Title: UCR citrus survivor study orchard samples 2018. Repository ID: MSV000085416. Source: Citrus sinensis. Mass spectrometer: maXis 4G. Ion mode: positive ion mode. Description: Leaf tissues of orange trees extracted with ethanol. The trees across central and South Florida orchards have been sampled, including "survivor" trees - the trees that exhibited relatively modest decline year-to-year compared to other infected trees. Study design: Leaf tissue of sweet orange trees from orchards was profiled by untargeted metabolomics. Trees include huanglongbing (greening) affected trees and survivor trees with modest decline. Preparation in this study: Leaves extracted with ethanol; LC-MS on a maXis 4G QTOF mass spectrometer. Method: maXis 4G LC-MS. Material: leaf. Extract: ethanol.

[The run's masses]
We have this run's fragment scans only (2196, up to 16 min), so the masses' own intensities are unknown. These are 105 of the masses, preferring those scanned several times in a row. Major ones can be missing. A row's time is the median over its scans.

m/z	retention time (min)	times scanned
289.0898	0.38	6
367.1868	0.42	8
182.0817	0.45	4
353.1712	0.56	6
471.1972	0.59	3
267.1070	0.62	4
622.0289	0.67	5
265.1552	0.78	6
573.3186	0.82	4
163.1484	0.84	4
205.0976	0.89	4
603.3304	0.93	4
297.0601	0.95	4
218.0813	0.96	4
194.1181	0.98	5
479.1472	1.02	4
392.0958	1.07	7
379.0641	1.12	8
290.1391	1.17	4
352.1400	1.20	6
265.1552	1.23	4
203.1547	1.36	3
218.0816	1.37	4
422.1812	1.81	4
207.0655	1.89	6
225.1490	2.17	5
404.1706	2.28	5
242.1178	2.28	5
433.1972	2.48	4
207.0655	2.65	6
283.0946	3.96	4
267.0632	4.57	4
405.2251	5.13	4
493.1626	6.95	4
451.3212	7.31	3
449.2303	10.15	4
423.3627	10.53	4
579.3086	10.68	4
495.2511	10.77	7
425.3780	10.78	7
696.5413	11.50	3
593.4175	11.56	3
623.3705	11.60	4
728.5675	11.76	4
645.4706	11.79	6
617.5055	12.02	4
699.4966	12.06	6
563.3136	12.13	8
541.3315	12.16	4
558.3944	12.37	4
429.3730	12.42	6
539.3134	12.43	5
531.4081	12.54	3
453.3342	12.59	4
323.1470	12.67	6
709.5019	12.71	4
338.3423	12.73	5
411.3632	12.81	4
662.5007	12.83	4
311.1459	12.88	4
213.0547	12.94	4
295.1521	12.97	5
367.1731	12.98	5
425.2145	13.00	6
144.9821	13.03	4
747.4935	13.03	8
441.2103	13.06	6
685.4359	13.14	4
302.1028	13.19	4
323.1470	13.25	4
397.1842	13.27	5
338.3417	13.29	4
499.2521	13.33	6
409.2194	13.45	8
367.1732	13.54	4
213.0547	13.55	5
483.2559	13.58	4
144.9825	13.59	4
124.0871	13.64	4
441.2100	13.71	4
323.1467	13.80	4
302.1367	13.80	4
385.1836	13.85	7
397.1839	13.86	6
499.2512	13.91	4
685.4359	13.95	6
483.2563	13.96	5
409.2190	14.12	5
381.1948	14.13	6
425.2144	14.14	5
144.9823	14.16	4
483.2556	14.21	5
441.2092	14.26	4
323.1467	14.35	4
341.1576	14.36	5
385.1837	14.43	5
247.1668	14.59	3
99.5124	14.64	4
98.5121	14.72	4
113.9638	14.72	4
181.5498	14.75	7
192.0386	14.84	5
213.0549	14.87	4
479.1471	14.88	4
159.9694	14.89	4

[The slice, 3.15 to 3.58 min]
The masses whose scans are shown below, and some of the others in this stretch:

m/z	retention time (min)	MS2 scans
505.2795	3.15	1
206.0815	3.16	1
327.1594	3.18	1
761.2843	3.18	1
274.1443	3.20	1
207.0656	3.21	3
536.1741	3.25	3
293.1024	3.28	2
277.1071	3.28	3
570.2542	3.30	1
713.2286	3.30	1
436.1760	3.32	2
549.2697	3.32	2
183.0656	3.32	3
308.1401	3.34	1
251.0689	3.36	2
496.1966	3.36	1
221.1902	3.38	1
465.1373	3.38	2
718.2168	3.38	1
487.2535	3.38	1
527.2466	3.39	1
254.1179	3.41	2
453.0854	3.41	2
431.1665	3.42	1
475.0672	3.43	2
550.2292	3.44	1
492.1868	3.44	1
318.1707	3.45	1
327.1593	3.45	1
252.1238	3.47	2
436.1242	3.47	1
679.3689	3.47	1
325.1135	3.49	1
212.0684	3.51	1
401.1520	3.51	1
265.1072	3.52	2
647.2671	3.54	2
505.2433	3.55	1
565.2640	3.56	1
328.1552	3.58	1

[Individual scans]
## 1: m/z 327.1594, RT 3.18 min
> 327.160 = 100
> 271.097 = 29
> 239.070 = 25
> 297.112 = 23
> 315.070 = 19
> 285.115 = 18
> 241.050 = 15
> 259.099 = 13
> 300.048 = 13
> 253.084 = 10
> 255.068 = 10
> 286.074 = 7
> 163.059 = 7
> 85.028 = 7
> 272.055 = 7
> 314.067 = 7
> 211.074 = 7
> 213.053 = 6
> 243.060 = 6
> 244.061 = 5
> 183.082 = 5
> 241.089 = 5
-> Ion formula C20H23O4+; adduct and structure open. This scan alone may not settle the call.

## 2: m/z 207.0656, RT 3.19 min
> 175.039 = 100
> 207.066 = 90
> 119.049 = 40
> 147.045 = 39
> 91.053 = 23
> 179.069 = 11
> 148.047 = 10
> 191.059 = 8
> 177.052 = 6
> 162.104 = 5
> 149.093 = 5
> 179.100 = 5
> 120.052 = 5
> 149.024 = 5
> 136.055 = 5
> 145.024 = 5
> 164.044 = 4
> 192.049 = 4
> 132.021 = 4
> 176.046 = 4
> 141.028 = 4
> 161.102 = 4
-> [M+H-H2O]+ of C11H12O5; best candidate, uncertain: Sinapic acid, COc1cc(C=CC(=O)O)cc(OC)c1O. This scan alone may not settle the call. Confidence 0.55.
Candidates for C11H12O5 [M+H-H2O]+, with the chance of each:
- Sinapic acid, COc1cc(C=CC(=O)O)cc(OC)c1O 0.55
- something else 0.45
Assigned peaks:
- 119.049 = C8H7O+
- 147.045 = C9H7O2+
- 149.024 = C8H5O3+
- 175.039 = C10H7O3+
- 207.066 = precursor

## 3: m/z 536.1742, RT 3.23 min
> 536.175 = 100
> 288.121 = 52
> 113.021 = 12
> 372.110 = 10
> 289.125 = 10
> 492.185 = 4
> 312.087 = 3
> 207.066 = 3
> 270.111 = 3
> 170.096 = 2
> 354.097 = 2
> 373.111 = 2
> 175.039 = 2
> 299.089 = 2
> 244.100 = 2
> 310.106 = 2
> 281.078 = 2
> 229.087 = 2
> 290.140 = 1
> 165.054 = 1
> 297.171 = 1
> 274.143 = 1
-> Ion formula probably C23H31NNaO12+. This scan alone may not settle the call. Confidence 0.69.
Assigned peaks:
- 113.021 = C3H6NaO3+
- 170.096 = C12H12N+
- 270.111 = C14H17NNaO3+
- 288.121 = C14H19NNaO4+
- 492.185 = C22H31NNaO10+
- 536.175 = precursor

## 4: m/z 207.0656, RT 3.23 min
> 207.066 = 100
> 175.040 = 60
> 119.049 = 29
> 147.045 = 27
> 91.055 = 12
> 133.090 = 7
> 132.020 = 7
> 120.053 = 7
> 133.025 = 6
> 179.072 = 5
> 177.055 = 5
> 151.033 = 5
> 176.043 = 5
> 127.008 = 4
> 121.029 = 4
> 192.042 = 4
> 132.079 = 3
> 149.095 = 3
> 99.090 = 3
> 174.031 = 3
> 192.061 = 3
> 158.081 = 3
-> Likely Sinapic acid, COc1cc(C=CC(=O)O)cc(OC)c1O (C11H12O5, [M+H-H2O]+). Confidence 0.78. Likely class: Cinnamic acids and derivatives.
Candidates for C11H12O5 [M+H-H2O]+, with the chance of each:
- Sinapic acid, COc1cc(C=CC(=O)O)cc(OC)c1O 0.78
- something else 0.22
Assigned peaks:
- 91.055 = C7H7+ benzyl/tropylium
- 119.049 = C8H7O+
- 121.029 = C7H5O2+
- 147.045 = C9H7O2+ coumaroyl acylium
- 175.040 = C10H7O3+
- 177.055 = C10H9O3+ feruloyl acylium
- 207.066 = precursor

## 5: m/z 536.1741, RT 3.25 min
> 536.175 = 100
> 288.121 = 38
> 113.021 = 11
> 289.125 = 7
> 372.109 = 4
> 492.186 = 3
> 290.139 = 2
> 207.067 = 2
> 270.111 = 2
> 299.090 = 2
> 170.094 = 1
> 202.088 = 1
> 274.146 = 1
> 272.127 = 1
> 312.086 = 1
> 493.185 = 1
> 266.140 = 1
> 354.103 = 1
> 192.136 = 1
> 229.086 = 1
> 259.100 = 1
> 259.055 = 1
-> Ion formula probably C23H31NNaO12+. This scan alone may not settle the call. Confidence 0.69.
Assigned peaks:
- 113.021 = C3H6NaO3+
- 270.111 = C14H17NNaO3+
- 288.121 = C14H19NNaO4+
- 290.139 = C16H20NO4+
- 299.090 = C15H16NaO5+
- 492.186 = C22H31NNaO10+
- 536.175 = precursor

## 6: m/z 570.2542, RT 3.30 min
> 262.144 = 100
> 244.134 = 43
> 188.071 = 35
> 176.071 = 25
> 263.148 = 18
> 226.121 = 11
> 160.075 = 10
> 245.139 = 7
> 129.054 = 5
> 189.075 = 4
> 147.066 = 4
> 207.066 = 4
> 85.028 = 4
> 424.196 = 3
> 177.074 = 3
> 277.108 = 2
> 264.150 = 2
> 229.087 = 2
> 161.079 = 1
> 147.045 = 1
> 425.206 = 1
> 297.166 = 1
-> Likely formula C27H39NO12 ([M+H]+, ion C27H40NO12+). Confidence 0.96.
Assigned peaks:
- 129.054 = C6H9O3+
- 147.066 = C6H11O4+
- 160.075 = C10H10NO+
- 176.071 = C10H10NO2+
- 188.071 = C11H10NO2+
- 244.134 = C15H18NO2+
- 262.144 = C15H20NO3+

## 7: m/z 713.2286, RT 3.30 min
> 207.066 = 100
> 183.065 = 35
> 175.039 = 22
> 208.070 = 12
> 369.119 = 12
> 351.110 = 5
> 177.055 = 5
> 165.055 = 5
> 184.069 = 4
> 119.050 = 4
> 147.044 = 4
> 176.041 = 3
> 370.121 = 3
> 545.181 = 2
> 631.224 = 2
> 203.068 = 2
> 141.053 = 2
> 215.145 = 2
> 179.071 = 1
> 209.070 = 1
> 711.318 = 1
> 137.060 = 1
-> Ion formula C32H41O18+; adduct and structure open. Confidence 0.96.
Assigned peaks:
- 165.055 = C9H9O3+
- 175.039 = C10H7O3+
- 177.055 = C10H9O3+
- 183.065 = C9H11O4+
- 207.066 = C11H11O4+
- 369.119 = C17H21O9+

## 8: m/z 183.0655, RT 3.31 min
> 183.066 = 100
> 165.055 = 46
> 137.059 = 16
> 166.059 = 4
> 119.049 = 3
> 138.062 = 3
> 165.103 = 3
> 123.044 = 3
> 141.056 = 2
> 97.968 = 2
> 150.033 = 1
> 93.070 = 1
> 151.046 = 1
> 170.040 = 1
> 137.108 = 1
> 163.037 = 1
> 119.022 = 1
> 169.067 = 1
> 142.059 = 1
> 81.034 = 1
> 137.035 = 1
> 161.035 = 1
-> [M+H]+ of C9H10O4; best candidate, uncertain: 3,5-Dihydroxyphenylpropionoic acid, O=C(O)CCc1cc(O)cc(O)c1. This scan alone may not settle the call. Confidence 0.57.
Candidates for C9H10O4 [M+H]+, with the chance of each:
- 3,5-Dihydroxyphenylpropionoic acid, O=C(O)CCc1cc(O)cc(O)c1 0.57
- something else 0.43
Assigned peaks:
- 119.049 = C8H7O+
- 123.044 = C7H7O2+
- 137.059 = C8H9O2+
- 165.055 = C9H9O3+
- 183.066 = precursor

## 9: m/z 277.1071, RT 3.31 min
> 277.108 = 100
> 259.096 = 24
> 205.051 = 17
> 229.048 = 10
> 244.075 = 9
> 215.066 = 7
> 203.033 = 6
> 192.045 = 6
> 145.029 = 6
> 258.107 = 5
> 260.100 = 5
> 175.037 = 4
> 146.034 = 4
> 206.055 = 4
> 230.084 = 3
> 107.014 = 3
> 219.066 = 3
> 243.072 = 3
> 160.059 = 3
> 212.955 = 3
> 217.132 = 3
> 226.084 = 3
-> Ion formula C15H17O5+; adduct and structure open.

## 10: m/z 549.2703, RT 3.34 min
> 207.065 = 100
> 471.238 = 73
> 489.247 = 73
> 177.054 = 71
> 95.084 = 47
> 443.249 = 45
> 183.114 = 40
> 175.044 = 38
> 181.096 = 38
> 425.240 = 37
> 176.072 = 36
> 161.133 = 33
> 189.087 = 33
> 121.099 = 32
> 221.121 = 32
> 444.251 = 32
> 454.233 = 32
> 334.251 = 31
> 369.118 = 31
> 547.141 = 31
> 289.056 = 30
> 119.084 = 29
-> Ion formula C29H41O10+; adduct and structure open. This scan alone may not settle the call.

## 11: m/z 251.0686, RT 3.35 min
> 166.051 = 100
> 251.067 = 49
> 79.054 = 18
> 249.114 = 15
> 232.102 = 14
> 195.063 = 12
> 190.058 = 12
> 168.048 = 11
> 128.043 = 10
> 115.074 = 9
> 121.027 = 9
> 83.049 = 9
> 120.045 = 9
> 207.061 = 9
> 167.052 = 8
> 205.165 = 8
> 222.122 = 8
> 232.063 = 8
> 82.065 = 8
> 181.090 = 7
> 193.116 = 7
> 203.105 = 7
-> Low-mass fragments fit 83.049 C5H7O+, 82.065 C5H8N+, 79.054 C6H7+.

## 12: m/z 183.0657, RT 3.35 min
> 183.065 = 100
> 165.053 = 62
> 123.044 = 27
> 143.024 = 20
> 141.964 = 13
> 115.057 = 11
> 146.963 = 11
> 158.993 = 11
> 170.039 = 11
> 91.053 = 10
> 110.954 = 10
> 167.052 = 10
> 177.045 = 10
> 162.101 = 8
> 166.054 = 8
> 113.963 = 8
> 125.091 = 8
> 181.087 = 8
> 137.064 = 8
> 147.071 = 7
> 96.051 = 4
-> Likely formula C9H10O4 ([M+H]+, ion C9H11O4+).

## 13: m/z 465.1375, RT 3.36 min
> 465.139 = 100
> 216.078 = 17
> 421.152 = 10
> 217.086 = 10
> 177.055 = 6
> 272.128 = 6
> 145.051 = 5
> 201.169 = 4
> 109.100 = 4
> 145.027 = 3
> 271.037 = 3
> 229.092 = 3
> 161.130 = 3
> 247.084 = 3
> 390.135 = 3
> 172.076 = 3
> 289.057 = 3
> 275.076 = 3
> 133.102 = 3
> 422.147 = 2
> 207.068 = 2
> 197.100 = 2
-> Ion formula probably C20H26NaO11+. This scan alone may not settle the call.

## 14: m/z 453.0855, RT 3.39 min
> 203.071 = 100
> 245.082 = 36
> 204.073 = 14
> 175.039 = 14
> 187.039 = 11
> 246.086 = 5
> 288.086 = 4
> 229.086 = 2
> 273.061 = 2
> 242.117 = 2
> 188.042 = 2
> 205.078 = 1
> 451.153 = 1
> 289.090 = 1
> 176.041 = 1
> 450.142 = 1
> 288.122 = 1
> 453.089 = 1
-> Formula candidates: C19H16F3N4O4S+ 0.22.

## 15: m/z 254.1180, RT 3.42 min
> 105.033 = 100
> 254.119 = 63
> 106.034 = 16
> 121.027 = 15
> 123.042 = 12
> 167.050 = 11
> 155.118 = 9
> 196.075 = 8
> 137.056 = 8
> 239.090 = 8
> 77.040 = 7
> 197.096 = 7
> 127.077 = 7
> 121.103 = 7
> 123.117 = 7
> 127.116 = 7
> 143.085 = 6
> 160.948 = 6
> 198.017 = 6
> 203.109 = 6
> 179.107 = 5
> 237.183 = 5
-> Ion formula probably C16H16NO2+. Confidence 0.84.
Assigned peaks:
- 105.033 = C7H5O+
- 143.085 = C11H11+
- 167.050 = C12H7O+
- 197.096 = C14H13O+
- 254.119 = precursor

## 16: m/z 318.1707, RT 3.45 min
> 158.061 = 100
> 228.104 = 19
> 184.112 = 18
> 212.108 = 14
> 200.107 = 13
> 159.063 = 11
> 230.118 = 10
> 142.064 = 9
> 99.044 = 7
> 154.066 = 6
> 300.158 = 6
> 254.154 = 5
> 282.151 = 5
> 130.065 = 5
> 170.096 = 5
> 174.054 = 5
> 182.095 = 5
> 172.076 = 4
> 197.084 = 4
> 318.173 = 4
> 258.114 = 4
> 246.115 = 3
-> Ion formula C18H24NO4+; adduct and structure open. Confidence 1.00.
Assigned peaks:
- 99.044 = C5H7O2+
- 130.065 = C9H8N+
- 154.066 = C11H8N+
- 158.061 = C10H8NO+
- 170.096 = C12H12N+
- 172.076 = C11H10NO+
- 174.054 = C10H8NO2+
- 184.112 = C13H14N+
- 200.107 = C13H14NO+
- 212.108 = C14H14NO+
- 230.118 = C14H16NO2+
- 254.154 = C17H20NO+
- 318.173 = precursor

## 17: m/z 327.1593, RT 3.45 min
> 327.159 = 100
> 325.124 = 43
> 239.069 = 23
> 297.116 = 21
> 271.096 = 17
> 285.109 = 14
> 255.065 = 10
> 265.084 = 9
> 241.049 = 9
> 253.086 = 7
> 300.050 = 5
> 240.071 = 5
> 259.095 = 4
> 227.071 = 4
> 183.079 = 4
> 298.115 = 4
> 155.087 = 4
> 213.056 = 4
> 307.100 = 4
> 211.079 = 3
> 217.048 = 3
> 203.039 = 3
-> Ion formula C20H23O4+; adduct and structure open. This scan alone may not settle the call.

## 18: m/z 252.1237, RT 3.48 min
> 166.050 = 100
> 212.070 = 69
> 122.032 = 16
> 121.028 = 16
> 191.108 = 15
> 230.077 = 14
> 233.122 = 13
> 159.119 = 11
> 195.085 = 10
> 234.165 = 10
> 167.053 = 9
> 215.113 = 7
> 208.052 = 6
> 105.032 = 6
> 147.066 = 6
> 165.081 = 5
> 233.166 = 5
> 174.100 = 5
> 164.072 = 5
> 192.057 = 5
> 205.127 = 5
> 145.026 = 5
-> Likely formula C13H17NO4 ([M+H]+, ion C13H18NO4+).

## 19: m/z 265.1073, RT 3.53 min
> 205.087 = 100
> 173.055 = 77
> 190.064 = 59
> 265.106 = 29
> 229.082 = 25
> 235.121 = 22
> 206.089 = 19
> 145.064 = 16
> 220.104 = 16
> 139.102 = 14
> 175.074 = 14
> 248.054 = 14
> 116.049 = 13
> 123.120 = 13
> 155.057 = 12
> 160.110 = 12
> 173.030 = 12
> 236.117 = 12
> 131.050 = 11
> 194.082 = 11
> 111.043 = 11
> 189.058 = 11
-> Ion formula probably C14H17O5+. Some main peaks are unassigned, so the spectrum may be mixed.

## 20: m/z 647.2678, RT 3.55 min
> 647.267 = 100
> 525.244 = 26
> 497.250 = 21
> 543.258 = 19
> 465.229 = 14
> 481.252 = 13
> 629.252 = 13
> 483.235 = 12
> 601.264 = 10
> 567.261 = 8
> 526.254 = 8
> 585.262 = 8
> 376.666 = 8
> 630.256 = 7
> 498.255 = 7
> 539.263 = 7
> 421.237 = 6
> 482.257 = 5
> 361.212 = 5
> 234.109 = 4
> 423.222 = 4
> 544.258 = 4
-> Ion formula probably C31H44NaO13+. This scan alone may not settle the call.

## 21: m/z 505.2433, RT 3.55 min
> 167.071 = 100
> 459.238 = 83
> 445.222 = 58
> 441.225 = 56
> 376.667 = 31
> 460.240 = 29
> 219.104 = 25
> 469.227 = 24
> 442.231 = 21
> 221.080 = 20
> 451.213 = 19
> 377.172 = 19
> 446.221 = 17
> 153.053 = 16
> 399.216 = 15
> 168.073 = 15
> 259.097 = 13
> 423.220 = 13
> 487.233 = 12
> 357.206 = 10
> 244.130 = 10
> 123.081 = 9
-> Losses from the precursor: H2O to 487.233, CH2O2 to 459.238, C2H4O2 to 445.222. Low-mass fragments fit 167.071 C9H11O3+, 123.081 C8H11O+.

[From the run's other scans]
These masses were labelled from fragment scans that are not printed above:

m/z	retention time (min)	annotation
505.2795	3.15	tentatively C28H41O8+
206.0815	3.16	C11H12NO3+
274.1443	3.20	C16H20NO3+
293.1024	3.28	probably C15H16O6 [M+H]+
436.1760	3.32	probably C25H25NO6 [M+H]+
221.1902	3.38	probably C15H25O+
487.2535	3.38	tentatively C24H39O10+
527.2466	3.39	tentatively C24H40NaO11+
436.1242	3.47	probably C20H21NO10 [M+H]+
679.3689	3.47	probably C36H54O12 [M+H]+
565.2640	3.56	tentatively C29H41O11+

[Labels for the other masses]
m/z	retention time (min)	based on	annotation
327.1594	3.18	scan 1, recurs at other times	probably C20H23O4+ (perhaps background, or a peak's tail)
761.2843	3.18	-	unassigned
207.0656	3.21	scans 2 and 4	likely Sinapic acid, C11H12O5 [M+H-H2O]+
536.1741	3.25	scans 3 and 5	tentatively C23H31NNaO12+
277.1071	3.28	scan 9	probably C15H17O5+
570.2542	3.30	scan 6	probably C27H39NO12 [M+H]+
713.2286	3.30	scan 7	C32H41O18+
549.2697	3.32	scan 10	probably C29H41O10+
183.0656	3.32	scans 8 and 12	tentatively 3,5-Dihydroxyphenylpropionoic acid, C9H10O4 [M+H]+
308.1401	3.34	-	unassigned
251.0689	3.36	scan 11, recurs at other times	unassigned (perhaps background, or a peak's tail)
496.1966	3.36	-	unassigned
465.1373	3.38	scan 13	tentatively C20H26NaO11+
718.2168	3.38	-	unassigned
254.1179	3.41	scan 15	tentatively C16H16NO2+
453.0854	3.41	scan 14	unassigned
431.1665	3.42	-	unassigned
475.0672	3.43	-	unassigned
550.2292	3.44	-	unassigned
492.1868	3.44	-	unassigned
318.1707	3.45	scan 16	C18H24NO4+
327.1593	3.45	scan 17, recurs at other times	probably C20H23O4+ (perhaps background, or a peak's tail)
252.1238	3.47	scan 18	probably C13H17NO4 [M+H]+
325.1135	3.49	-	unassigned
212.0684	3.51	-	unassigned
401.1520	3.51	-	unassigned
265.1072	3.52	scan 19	tentatively C14H17O5+ (the spectrum may be mixed)
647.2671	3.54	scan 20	tentatively C31H44NaO13+
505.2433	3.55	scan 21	unassigned
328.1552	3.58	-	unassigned